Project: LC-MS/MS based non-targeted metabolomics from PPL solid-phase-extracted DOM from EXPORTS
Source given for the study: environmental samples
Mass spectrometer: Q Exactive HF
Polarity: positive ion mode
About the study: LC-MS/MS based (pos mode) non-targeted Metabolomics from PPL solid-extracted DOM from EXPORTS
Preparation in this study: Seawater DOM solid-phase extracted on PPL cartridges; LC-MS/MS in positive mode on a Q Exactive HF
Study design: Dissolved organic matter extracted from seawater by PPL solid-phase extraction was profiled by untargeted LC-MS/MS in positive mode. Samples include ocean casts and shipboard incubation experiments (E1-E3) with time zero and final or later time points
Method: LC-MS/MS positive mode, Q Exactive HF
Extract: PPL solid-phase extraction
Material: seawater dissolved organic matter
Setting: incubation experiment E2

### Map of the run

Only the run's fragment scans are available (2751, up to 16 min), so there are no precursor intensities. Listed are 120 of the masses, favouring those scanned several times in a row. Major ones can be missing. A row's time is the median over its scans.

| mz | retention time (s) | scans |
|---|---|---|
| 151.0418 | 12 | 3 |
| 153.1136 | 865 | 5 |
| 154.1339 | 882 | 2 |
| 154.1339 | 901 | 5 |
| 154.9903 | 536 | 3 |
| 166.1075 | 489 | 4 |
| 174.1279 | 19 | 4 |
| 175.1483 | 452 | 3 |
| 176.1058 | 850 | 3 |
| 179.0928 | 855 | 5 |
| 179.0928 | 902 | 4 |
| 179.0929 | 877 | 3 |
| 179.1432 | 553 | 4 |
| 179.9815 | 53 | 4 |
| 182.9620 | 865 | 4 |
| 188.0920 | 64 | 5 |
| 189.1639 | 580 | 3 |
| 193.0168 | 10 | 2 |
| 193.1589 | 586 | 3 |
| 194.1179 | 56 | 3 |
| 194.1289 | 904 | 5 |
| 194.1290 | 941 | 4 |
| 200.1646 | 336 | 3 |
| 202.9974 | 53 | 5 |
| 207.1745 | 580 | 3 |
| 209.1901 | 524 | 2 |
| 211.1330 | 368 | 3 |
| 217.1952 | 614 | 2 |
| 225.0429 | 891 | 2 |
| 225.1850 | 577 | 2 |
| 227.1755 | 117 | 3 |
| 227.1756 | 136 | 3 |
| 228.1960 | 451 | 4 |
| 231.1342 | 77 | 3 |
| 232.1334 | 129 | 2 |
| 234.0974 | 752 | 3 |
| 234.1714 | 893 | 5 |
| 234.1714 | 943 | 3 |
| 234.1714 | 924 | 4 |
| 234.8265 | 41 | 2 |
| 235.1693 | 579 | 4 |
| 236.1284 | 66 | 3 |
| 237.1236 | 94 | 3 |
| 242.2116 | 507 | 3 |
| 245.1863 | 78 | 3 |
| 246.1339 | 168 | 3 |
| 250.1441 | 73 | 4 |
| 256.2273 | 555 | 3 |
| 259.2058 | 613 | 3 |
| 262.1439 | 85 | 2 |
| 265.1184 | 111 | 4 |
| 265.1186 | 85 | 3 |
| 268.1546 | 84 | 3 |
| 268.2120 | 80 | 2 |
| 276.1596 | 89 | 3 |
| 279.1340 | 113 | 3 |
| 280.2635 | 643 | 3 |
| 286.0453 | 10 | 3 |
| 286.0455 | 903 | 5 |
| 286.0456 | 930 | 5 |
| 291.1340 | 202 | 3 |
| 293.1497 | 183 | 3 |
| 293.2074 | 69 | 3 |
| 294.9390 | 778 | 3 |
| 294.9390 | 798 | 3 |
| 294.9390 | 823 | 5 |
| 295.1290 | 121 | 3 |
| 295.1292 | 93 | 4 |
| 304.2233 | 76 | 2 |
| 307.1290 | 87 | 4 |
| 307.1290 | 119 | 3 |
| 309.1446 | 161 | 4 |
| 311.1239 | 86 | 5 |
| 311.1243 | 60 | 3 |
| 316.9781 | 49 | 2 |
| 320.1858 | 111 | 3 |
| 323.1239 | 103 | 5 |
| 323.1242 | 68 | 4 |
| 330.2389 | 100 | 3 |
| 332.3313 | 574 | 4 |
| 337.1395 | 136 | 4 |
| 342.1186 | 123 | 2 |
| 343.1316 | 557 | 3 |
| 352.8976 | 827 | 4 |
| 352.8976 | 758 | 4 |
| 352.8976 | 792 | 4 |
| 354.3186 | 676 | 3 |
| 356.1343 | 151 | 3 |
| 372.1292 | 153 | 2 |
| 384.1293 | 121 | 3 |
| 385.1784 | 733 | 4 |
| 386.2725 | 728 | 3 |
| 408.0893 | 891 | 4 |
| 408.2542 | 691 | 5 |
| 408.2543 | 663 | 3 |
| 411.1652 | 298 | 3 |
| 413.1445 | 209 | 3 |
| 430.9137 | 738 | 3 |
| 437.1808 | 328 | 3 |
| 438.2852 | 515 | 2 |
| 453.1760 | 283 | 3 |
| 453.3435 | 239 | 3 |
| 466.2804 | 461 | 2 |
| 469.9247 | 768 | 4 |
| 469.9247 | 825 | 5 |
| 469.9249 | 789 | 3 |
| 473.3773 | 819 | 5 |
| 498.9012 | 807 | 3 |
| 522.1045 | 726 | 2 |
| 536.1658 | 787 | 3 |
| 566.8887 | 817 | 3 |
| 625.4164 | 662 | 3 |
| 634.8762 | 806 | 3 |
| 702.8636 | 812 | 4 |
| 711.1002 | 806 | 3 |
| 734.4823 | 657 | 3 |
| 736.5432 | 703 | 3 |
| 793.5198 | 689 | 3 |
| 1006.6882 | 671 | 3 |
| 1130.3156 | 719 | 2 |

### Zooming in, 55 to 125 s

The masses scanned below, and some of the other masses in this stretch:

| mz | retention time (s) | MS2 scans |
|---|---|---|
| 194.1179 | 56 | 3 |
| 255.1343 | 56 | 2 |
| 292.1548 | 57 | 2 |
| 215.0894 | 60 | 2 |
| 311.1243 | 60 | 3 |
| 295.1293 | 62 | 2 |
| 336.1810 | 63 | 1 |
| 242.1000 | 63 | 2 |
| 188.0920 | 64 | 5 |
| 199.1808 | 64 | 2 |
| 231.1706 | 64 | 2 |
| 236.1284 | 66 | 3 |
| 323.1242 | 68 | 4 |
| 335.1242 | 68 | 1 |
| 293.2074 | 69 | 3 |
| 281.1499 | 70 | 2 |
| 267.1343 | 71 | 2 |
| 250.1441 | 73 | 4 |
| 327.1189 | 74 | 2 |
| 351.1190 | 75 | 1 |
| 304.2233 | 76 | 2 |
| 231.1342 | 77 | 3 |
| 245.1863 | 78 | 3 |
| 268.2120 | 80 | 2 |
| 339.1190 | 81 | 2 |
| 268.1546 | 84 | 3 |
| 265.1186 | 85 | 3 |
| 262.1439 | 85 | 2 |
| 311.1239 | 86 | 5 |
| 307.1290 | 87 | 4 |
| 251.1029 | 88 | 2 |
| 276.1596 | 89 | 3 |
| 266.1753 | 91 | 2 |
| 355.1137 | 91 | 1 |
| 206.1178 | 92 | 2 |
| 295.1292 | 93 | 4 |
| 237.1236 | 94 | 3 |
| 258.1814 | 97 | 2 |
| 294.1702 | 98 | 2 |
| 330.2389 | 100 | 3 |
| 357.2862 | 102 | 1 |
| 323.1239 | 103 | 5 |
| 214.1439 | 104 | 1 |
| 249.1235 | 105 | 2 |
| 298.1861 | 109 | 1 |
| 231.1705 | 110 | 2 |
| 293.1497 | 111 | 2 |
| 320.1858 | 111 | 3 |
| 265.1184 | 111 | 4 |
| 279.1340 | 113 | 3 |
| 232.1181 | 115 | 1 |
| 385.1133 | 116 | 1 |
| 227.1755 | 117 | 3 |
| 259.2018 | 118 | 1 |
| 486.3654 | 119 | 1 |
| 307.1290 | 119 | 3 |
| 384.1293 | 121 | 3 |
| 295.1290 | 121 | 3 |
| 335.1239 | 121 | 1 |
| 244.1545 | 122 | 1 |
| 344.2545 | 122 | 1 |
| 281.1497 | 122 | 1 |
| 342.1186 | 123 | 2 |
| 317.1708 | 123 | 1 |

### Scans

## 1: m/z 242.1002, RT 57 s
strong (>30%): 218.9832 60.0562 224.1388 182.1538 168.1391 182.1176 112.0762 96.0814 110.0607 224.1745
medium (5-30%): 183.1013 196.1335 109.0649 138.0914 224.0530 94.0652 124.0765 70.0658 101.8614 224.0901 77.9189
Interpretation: The ion is C9H17NNaO5+. This ion alone may not settle the call.

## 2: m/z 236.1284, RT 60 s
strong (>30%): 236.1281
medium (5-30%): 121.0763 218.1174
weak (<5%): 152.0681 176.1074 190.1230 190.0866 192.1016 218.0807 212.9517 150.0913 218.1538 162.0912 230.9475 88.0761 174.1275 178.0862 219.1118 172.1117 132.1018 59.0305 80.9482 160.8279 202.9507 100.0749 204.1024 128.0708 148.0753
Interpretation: Ion formula probably C13H18NO3+.

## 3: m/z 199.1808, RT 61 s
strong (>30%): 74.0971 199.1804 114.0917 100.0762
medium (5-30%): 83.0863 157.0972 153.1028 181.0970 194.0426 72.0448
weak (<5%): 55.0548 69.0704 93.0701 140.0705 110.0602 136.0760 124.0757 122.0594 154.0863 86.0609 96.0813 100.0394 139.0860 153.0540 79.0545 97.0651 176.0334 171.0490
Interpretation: Ion C11H23N2O+, likely [M+H]+ of C11H22N2O; structure open. Estimated probability 0.90. Class: Organic carbonic acids and derivatives.
Peak formulas, by exact mass: 55.0548: C4H7+ | 69.0704: C5H9+ | 72.0448: C3H6NO+ | 74.0971: C4H12N+ | 83.0863: C6H11+ | 100.0762: C5H10NO+ (loss of C6H13N) | 114.0917: C6H12NO+ (loss of C5H11N) | 199.1804: C11H23N2O+ precursor
Structure candidates for C11H22N2O [M+H]+, most likely first: 3-cyclohexyl-1,1-diethylurea, CCN(CC)C(=O)NC1CCCCC1 (0.20) | other (0.80)

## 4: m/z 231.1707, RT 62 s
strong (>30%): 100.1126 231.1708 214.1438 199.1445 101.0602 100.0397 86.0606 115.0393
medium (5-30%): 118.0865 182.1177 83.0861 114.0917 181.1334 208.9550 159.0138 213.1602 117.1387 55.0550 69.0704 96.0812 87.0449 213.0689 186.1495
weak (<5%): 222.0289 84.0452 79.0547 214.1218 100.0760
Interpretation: Tentatively methyl 4-(6-aminohexylamino)-4-oxobutanoate, COC(=O)CCC(=O)NCCCCCCN (C11H22N2O3, [M+H]+). Estimated probability 0.55.
Peak formulas, by exact mass: 55.0550: C4H7+ | 69.0704: C5H9+ | 83.0861: C6H11+ | 84.0452: C4H6NO+ | 86.0606: C4H8NO+ | 87.0449: C4H7O2+ | 96.0812: C6H10N+ | 100.0397: C4H6NO2+ | 100.1126: C6H14N+ | 101.0602: C5H9O2+ | 114.0917: C6H12NO+ | 115.0393: C5H7O3+ | 117.1387: C6H17N2+ | 118.0865: C5H12NO2+ | 181.1334: C10H17N2O+ | 182.1177: C10H16NO2+ | 186.1495: C10H20NO2+ (loss of CH3NO) | 199.1445: C10H19N2O2+ (loss of CH4O) | 213.1602: C11H21N2O2+ (loss of H2O) | 214.1438: C11H20NO3+ (loss of NH3) | 231.1708: C11H23N2O3+ precursor
Structure candidates for C11H22N2O3 [M+H]+, most likely first: methyl 4-(6-aminohexylamino)-4-oxobutanoate, COC(=O)CCC(=O)NCCCCCCN (0.55) | 5-(6-aminohexylamino)-5-oxopentanoic acid, NCCCCCCNC(=O)CCCC(=O)O (0.06) | other (0.39)

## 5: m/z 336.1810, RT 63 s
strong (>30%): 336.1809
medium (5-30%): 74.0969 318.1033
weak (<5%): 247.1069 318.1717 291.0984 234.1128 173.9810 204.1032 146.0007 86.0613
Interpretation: Ion formula probably C18H26NO5+. Estimated probability 0.52.
Peak formulas, by exact mass: 74.0969: C4H12N+ | 86.0613: C4H8NO+ | 204.1032: C12H14NO2+ | 234.1128: C13H16NO3+ | 318.1717: C18H24NO4+ (loss of H2O) | 336.1809: C18H26NO5+ precursor

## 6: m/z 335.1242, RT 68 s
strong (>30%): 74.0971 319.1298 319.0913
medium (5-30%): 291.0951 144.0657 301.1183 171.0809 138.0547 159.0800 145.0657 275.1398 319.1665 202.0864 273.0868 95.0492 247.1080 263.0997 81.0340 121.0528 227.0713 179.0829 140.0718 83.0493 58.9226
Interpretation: Ion formula probably C16H19N2O6+. This ion alone may not settle the call. Estimated probability 0.64.
Peak formulas, by exact mass: 74.0971: C4H12N+ | 81.0340: C5H5O+ | 83.0493: C5H7O+ | 95.0492: C6H7O+ | 138.0547: C7H8NO2+ | 140.0718: C7H10NO2+ | 144.0657: C6H10NO3+ | 145.0657: C10H9O+ | 159.0800: C11H11O+ | 171.0809: C12H11O+ | 179.0829: C9H11N2O2+ | 202.0864: C12H12NO2+ | 227.0713: C14H11O3+ | 247.1080: C13H15N2O3+ (loss of C3H4O3)

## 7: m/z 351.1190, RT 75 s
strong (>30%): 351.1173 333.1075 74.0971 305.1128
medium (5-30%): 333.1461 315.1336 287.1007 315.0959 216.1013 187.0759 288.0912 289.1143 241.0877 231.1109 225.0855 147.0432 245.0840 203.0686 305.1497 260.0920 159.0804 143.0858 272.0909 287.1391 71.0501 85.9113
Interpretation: Small ions: 143.0858 C11H11+, 74.0971 C4H12N+. No confident formula. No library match.

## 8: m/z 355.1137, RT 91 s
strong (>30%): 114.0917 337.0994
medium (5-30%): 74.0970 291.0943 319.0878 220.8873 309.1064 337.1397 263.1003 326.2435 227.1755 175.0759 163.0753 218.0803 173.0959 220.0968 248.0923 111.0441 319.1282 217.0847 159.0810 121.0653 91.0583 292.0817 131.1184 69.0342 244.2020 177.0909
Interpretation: Small ions: 131.1184 C6H15N2O+, 121.0653 C8H9O+, 114.0917 C6H12NO+, 111.0441 C6H7O2+, 74.0970 C4H12N+, 69.0342 C4H5O+. No confident formula. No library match.

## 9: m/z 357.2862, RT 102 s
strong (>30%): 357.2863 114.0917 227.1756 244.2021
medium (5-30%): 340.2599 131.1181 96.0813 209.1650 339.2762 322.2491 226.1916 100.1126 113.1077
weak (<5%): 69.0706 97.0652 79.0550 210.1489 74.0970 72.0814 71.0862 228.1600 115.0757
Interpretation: Ion C18H37N4O3+, likely [M+H]+ of C18H36N4O3; structure open. Estimated probability 0.99.
Peak formulas, by exact mass: 69.0706: C5H9+ | 96.0813: C6H10N+ | 100.1126: C6H14N+ | 113.1077: C6H13N2+ | 114.0917: C6H12NO+ | 131.1181: C6H15N2O+ | 209.1650: C12H21N2O+ | 226.1916: C12H24N3O+ | 227.1756: C12H23N2O2+ | 244.2021: C12H26N3O2+ | 322.2491: C18H32N3O2+ (loss of H2O + NH3) | 339.2762: C18H35N4O2+ (loss of H2O) | 340.2599: C18H34N3O3+ (loss of NH3) | 357.2863: C18H37N4O3+ precursor
Structure candidates for C18H36N4O3 [M+H]+, most likely first: NCCCCCC(=O)NCCCCCC(=O)NCCCCCC(N)=O (in silico) (0.21) | other (0.79)

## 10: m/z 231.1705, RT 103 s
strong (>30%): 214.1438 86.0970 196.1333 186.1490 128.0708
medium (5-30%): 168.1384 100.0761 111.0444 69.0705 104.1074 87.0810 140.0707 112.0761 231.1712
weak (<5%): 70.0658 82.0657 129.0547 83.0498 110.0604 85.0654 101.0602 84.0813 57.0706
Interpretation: The ion is C11H23N2O3+. Estimated probability 1.00.
Peak formulas, by exact mass: 69.0705: C5H9+ | 86.0970: C5H12N+ | 87.0810: C5H11O+ | 100.0761: C5H10NO+ | 104.1074: C5H14NO+ | 111.0444: C6H7O2+ | 112.0761: C6H10NO+ | 128.0708: C6H10NO2+ | 168.1384: C10H18NO+ (loss of CH5NO2) | 186.1490: C10H20NO2+ (loss of CH3NO) | 196.1333: C11H18NO2+ (loss of H2O + NH3) | 214.1438: C11H20NO3+ (loss of NH3) | 231.1712: C11H23N2O3+ precursor

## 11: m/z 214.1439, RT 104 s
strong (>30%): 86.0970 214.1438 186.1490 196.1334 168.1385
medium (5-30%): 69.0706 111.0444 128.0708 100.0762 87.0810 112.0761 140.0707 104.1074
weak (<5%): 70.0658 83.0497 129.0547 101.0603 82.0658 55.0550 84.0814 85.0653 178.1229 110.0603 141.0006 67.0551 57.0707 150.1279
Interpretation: The ion is C11H20NO3+. Estimated probability 1.00.
Peak formulas, by exact mass: 69.0706: C5H9+ | 86.0970: C5H12N+ | 87.0810: C5H11O+ | 100.0762: C5H10NO+ | 104.1074: C5H14NO+ | 111.0444: C6H7O2+ | 112.0761: C6H10NO+ | 128.0708: C6H10NO2+ (loss of C5H10O) | 140.0707: C7H10NO2+ (loss of C4H10O) | 168.1385: C10H18NO+ (loss of CH2O2) | 186.1490: C10H20NO2+ (loss of CO) | 196.1334: C11H18NO2+ (loss of H2O) | 214.1438: C11H20NO3+ precursor

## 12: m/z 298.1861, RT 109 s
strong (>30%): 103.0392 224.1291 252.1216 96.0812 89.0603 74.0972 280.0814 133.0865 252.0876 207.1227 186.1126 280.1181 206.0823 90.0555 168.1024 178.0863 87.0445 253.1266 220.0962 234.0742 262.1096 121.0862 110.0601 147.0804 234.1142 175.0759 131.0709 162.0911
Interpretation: Ion formula probably C12H28NO7+. Estimated probability 0.52.
Peak formulas, by exact mass: 87.0445: C4H7O2+ | 89.0603: C4H9O2+ | 103.0392: C4H7O3+ | 121.0862: C5H13O3+ | 131.0709: C6H11O3+ | 133.0865: C6H13O3+ | 147.0804: C10H11O+ | 162.0911: C10H12NO+ | 168.1024: C9H14NO2+ | 186.1126: C9H16NO3+ | 207.1227: C9H19O5+ (loss of C3H9NO2)

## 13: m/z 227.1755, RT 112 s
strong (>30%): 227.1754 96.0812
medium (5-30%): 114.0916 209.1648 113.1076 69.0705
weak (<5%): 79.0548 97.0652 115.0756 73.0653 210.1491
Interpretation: The ion is C12H23N2O2+. Estimated probability 0.99.
Peak formulas, by exact mass: 69.0705: C5H9+ | 79.0548: C6H7+ | 96.0812: C6H10N+ | 97.0652: C6H9O+ | 113.1076: C6H13N2+ | 114.0916: C6H12NO+ | 115.0756: C6H11O2+ | 209.1648: C12H21N2O+ (loss of H2O) | 227.1754: C12H23N2O2+ precursor

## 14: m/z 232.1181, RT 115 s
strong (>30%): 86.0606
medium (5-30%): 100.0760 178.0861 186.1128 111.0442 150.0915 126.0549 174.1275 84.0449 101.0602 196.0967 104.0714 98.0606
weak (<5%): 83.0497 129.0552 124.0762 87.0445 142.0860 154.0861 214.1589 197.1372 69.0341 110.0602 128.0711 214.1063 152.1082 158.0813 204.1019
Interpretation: Ion C10H18NO5+, likely [M+H]+ of C10H17NO5; structure open. Estimated probability 0.94.
Peak formulas, by exact mass: 69.0341: C4H5O+ | 83.0497: C5H7O+ | 84.0449: C4H6NO+ | 86.0606: C4H8NO+ | 87.0445: C4H7O2+ | 98.0606: C5H8NO+ | 100.0760: C5H10NO+ | 101.0602: C5H9O2+ | 104.0714: C4H10NO2+ | 110.0602: C6H8NO+ | 111.0442: C6H7O2+ | 124.0762: C7H10NO+ | 126.0549: C6H8NO2+ | 128.0711: C6H10NO2+ | 129.0552: C6H9O3+ | 142.0860: C7H12NO2+ (loss of C3H6O3) | 150.0915: C9H12NO+ | 154.0861: C8H12NO2+ (loss of C2H6O3) | 178.0861: C10H12NO2+ (loss of 3 H2O) | 186.1128: C9H16NO3+ (loss of CH2O2) | 196.0967: C10H14NO3+ (loss of 2 H2O)
Structure candidates for C10H17NO5 [M+H]+, most likely first: 6-(3-carboxypropylamino)-6-oxohexanoic acid, O=C(O)CCCCC(=O)NCCCC(=O)O (in silico) (0.15) | other (0.85)

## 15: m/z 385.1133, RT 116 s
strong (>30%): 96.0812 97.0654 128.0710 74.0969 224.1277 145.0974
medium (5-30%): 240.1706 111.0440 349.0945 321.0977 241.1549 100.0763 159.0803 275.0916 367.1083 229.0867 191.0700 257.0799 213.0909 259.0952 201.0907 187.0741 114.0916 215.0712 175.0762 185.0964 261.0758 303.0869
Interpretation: Neutral losses: CH2O2 + H2O to 321.0977. Small ions: 145.0974 C6H13N2O2+, 128.0710 C6H10NO2+, 114.0916 C6H12NO+, 111.0440 C6H7O2+, 100.0763 C5H10NO+, 97.0654 C6H9O+, 96.0812 C6H10N+, 74.0969 C4H12N+. No confident formula. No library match.

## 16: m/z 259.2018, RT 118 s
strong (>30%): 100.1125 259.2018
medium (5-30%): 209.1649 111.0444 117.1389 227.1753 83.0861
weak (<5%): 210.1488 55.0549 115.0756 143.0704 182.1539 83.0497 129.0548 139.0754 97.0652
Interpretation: Ion C13H27N2O3+, likely [M+H]+ of C13H26N2O3; structure open. Estimated probability 0.99.
Peak formulas, by exact mass: 55.0549: C4H7+ | 83.0861: C6H11+ | 100.1125: C6H14N+ | 111.0444: C6H7O2+ | 115.0756: C6H11O2+ | 117.1389: C6H17N2+ | 209.1649: C12H21N2O+ | 210.1488: C12H20NO2+ | 227.1753: C12H23N2O2+ (loss of CH4O) | 259.2018: C13H27N2O3+ precursor
Structure candidates for C13H26N2O3 [M+H]+, most likely first: methyl 6-(6-aminohexylamino)-6-oxohexanoate, COC(=O)CCCCC(=O)NCCCCCCN (0.45) | 7-(6-aminohexylamino)-7-oxoheptanoic acid, NCCCCCCNC(=O)CCCCCC(=O)O (0.18) | other (0.37)

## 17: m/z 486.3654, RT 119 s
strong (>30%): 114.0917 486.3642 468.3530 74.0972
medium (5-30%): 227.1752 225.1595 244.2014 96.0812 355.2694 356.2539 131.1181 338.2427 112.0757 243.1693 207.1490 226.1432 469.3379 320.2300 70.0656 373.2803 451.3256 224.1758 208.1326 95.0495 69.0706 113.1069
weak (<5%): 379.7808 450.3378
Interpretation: Ion C24H48N5O5+, likely [M+H]+ of C24H47N5O5; structure open. Estimated probability 0.78.
Peak formulas, by exact mass: 69.0706: C5H9+ | 70.0656: C4H8N+ | 74.0972: C4H12N+ | 95.0495: C6H7O+ | 96.0812: C6H10N+ | 112.0757: C6H10NO+ | 113.1069: C6H13N2+ | 114.0917: C6H12NO+ | 131.1181: C6H15N2O+ | 207.1490: C12H19N2O+ | 224.1758: C12H22N3O+ | 225.1595: C10H19N5O+• | 320.2300: C13H30N5O4+ | 486.3642: C24H48N5O5+ precursor

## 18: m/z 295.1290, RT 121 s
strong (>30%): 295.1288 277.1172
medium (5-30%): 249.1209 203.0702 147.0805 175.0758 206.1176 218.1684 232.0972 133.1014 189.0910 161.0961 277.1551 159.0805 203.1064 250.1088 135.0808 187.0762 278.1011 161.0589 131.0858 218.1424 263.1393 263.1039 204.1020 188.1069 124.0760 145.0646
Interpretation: Ion formula probably C14H19N2O5+. Estimated probability 0.82.
Peak formulas, by exact mass: 124.0760: C7H10NO+ | 131.0858: C10H11+ | 133.1014: C10H13+ | 135.0808: C9H11O+ | 145.0646: C10H9O+ | 147.0805: C10H11O+ | 159.0805: C11H11O+ | 161.0961: C11H13O+ | 175.0758: C11H11O2+ | 187.0762: C12H11O2+ | 188.1069: C12H14NO+ | 189.0910: C12H13O2+ | 203.0702: C12H11O3+ (loss of C2H8N2O2) | 203.1064: C13H15O2+ (loss of CH4N2O3) | 204.1020: C12H14NO2+ (loss of C2H5NO3) | 206.1176: C12H16NO2+ (loss of C2H3NO3) | 232.0972: C13H14NO3+ (loss of CH5NO2) | 250.1088: C13H16NO4+ (loss of CH3NO) | 263.1039: C13H15N2O4+ (loss of CH4O) | 295.1288: C14H19N2O5+ precursor
Structure candidates for C14H18N2O5 [M+H]+, most likely first: NC(=O)C(CCC(=O)O)N1C(=O)C2C3CCC(C3)C2C1=O (0.09) | NC(=O)CCC(C(=O)O)N1C(=O)C2C3CCC(C3)C2C1=O (0.07) | other (0.84)

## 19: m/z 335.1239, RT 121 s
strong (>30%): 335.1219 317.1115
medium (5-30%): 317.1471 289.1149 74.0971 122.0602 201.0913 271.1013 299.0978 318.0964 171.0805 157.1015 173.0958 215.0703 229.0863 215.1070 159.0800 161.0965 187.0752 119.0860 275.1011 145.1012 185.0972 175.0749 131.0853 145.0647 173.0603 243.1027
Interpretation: Small ions: 157.1015 C12H13+, 145.1012 C11H13+, 122.0602 C7H8NO+, 119.0860 C9H11+, 74.0971 C4H12N+. No confident formula. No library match.

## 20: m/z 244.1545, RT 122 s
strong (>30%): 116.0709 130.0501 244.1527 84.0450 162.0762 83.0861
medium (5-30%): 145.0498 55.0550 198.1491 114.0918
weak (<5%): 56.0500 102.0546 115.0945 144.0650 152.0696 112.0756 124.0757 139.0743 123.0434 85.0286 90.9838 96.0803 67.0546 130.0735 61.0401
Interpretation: Neutral losses: CH2O2 to 198.1491. Small ions: 145.0498 C6H9O4+, 130.0501 C5H8NO3+, 116.0709 C5H10NO2+, 114.0918 C6H12NO+, 84.0450 C4H6NO+, 83.0861 C6H11+. No confident formula. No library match.

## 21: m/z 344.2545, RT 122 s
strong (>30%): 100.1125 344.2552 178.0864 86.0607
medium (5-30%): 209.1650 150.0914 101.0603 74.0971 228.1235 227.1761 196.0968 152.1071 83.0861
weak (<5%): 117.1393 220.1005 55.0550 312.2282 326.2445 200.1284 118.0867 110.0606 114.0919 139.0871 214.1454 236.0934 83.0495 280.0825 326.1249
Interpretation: Ion C17H34N3O4+, likely [M+H]+ of C17H33N3O4; structure open. Estimated probability 0.87.
Peak formulas, by exact mass: 55.0550: C4H7+ | 74.0971: C4H12N+ | 83.0861: C6H11+ | 86.0607: C4H8NO+ | 100.1125: C6H14N+ | 101.0603: C5H9O2+ | 117.1393: C6H17N2+ | 150.0914: C9H12NO+ | 152.1071: C9H14NO+ | 178.0864: C10H12NO2+ | 209.1650: C12H21N2O+ | 227.1761: C12H23N2O2+ | 228.1235: C11H18NO4+ | 344.2552: C17H34N3O4+ precursor

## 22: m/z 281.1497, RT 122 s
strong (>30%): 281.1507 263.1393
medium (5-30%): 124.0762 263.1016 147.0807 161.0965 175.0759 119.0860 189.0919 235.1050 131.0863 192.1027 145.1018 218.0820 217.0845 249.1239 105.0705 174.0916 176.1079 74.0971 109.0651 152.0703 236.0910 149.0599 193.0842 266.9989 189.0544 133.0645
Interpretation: Ion formula probably C14H21N2O4+. Estimated probability 0.82.
Peak formulas, by exact mass: 74.0971: C4H12N+ | 105.0705: C8H9+ | 109.0651: C7H9O+ | 119.0860: C9H11+ | 124.0762: C7H10NO+ | 131.0863: C10H11+ | 133.0645: C9H9O+ | 145.1018: C11H13+ | 147.0807: C10H11O+ | 149.0599: C9H9O2+ | 152.0703: C8H10NO2+ | 161.0965: C11H13O+ | 174.0916: C11H12NO+ | 175.0759: C11H11O2+ | 176.1079: C11H14NO+ | 189.0544: C11H9O3+ | 189.0919: C12H13O2+ (loss of C2H8N2O2) | 192.1027: C11H14NO2+ (loss of C3H7NO2) | 218.0820: C12H12NO3+ | 249.1239: C13H17N2O3+ (loss of CH4O) | 263.1393: C14H19N2O3+ (loss of H2O) | 281.1507: C14H21N2O4+ precursor

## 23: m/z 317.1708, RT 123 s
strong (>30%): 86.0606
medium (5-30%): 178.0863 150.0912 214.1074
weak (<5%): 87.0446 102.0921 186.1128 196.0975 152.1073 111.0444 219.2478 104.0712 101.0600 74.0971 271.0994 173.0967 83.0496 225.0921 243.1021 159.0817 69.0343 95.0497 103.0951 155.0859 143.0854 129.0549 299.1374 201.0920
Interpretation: Tentatively 4-{5-[(3-carboxypropyl)carbamoyl]pentanamido}butanoic acid, O=C(O)CCCNC(=O)CCCCC(=O)NCCCC(=O)O (C14H24N2O6, [M+H]+). Estimated probability 0.56. Class: Carboxylic acids and derivatives.
Peak formulas, by exact mass: 86.0606: C4H8NO+ | 87.0446: C4H7O2+ | 150.0912: C9H12NO+ | 214.1074: C10H16NO4+
Structure candidates for C14H24N2O6 [M+H]+, most likely first: 4-{5-[(3-carboxypropyl)carbamoyl]pentanamido}butanoic acid, O=C(O)CCCNC(=O)CCCCC(=O)NCCCC(=O)O (0.56) | other (0.44)

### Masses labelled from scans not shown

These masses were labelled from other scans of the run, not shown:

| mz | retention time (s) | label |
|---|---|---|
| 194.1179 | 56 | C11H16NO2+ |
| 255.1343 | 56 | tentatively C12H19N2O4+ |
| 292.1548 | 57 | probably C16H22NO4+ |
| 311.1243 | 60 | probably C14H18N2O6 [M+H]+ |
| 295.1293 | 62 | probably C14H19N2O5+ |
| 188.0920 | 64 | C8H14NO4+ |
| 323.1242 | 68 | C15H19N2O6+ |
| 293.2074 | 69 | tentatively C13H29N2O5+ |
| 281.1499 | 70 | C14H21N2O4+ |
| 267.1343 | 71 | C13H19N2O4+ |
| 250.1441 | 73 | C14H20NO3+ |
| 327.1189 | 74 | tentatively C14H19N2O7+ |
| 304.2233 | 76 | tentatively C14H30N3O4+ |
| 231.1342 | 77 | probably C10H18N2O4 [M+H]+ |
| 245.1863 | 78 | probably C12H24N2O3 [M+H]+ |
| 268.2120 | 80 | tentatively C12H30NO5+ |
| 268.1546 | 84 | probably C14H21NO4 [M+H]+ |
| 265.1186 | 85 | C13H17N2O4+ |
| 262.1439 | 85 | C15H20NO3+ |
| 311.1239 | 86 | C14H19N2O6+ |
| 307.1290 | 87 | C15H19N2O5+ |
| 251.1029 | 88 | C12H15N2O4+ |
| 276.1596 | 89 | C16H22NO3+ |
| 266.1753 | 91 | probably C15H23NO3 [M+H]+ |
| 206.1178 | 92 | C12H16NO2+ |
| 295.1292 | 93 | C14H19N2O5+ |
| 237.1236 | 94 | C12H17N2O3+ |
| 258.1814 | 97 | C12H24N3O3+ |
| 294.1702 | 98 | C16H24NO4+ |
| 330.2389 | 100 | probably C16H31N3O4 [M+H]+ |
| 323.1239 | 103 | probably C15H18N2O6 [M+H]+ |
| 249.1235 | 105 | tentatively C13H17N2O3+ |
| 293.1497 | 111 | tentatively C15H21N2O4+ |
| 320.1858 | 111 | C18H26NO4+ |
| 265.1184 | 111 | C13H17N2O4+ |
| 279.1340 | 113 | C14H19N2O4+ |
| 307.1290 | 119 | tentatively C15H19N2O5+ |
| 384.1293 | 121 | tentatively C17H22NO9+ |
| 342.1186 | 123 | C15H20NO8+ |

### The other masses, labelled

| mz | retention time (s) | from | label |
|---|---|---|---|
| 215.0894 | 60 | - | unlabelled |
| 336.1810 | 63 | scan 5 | tentatively C18H26NO5+ |
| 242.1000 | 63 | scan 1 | probably C9H17NNaO5+ |
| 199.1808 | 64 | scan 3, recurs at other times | probably C11H22N2O [M+H]+ (perhaps background, or a peak's tail) |
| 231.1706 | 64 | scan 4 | tentatively methyl 4-(6-aminohexylamino)-4-oxobutanoate, C11H22N2O3 [M+H]+, usually a lab contaminant |
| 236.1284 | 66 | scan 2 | tentatively C13H18NO3+ |
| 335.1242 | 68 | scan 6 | tentatively C16H19N2O6+ |
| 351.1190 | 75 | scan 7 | unlabelled |
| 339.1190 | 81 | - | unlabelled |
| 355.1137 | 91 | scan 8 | unlabelled |
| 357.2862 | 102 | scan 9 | probably C18H36N4O3 [M+H]+ |
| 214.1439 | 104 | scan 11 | C11H20NO3+ |
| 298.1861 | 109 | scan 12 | tentatively C12H28NO7+ |
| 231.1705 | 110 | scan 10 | C11H23N2O3+ |
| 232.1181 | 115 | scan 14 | probably C10H17NO5 [M+H]+ |
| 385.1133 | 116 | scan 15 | unlabelled |
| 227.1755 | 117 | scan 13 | C12H23N2O2+ |
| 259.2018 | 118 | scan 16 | probably C13H26N2O3 [M+H]+ |
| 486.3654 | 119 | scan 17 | probably C24H47N5O5 [M+H]+ |
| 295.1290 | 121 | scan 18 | tentatively C14H19N2O5+ |
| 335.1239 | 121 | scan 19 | unlabelled |
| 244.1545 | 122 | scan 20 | unlabelled |
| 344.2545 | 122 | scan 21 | probably C17H33N3O4 [M+H]+ |
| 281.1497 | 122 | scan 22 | tentatively C14H21N2O4+ |
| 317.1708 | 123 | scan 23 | tentatively 4-{5-[(3-carboxypropyl)carbamoyl]pentanamido}butanoic acid, C14H24N2O6 [M+H]+ |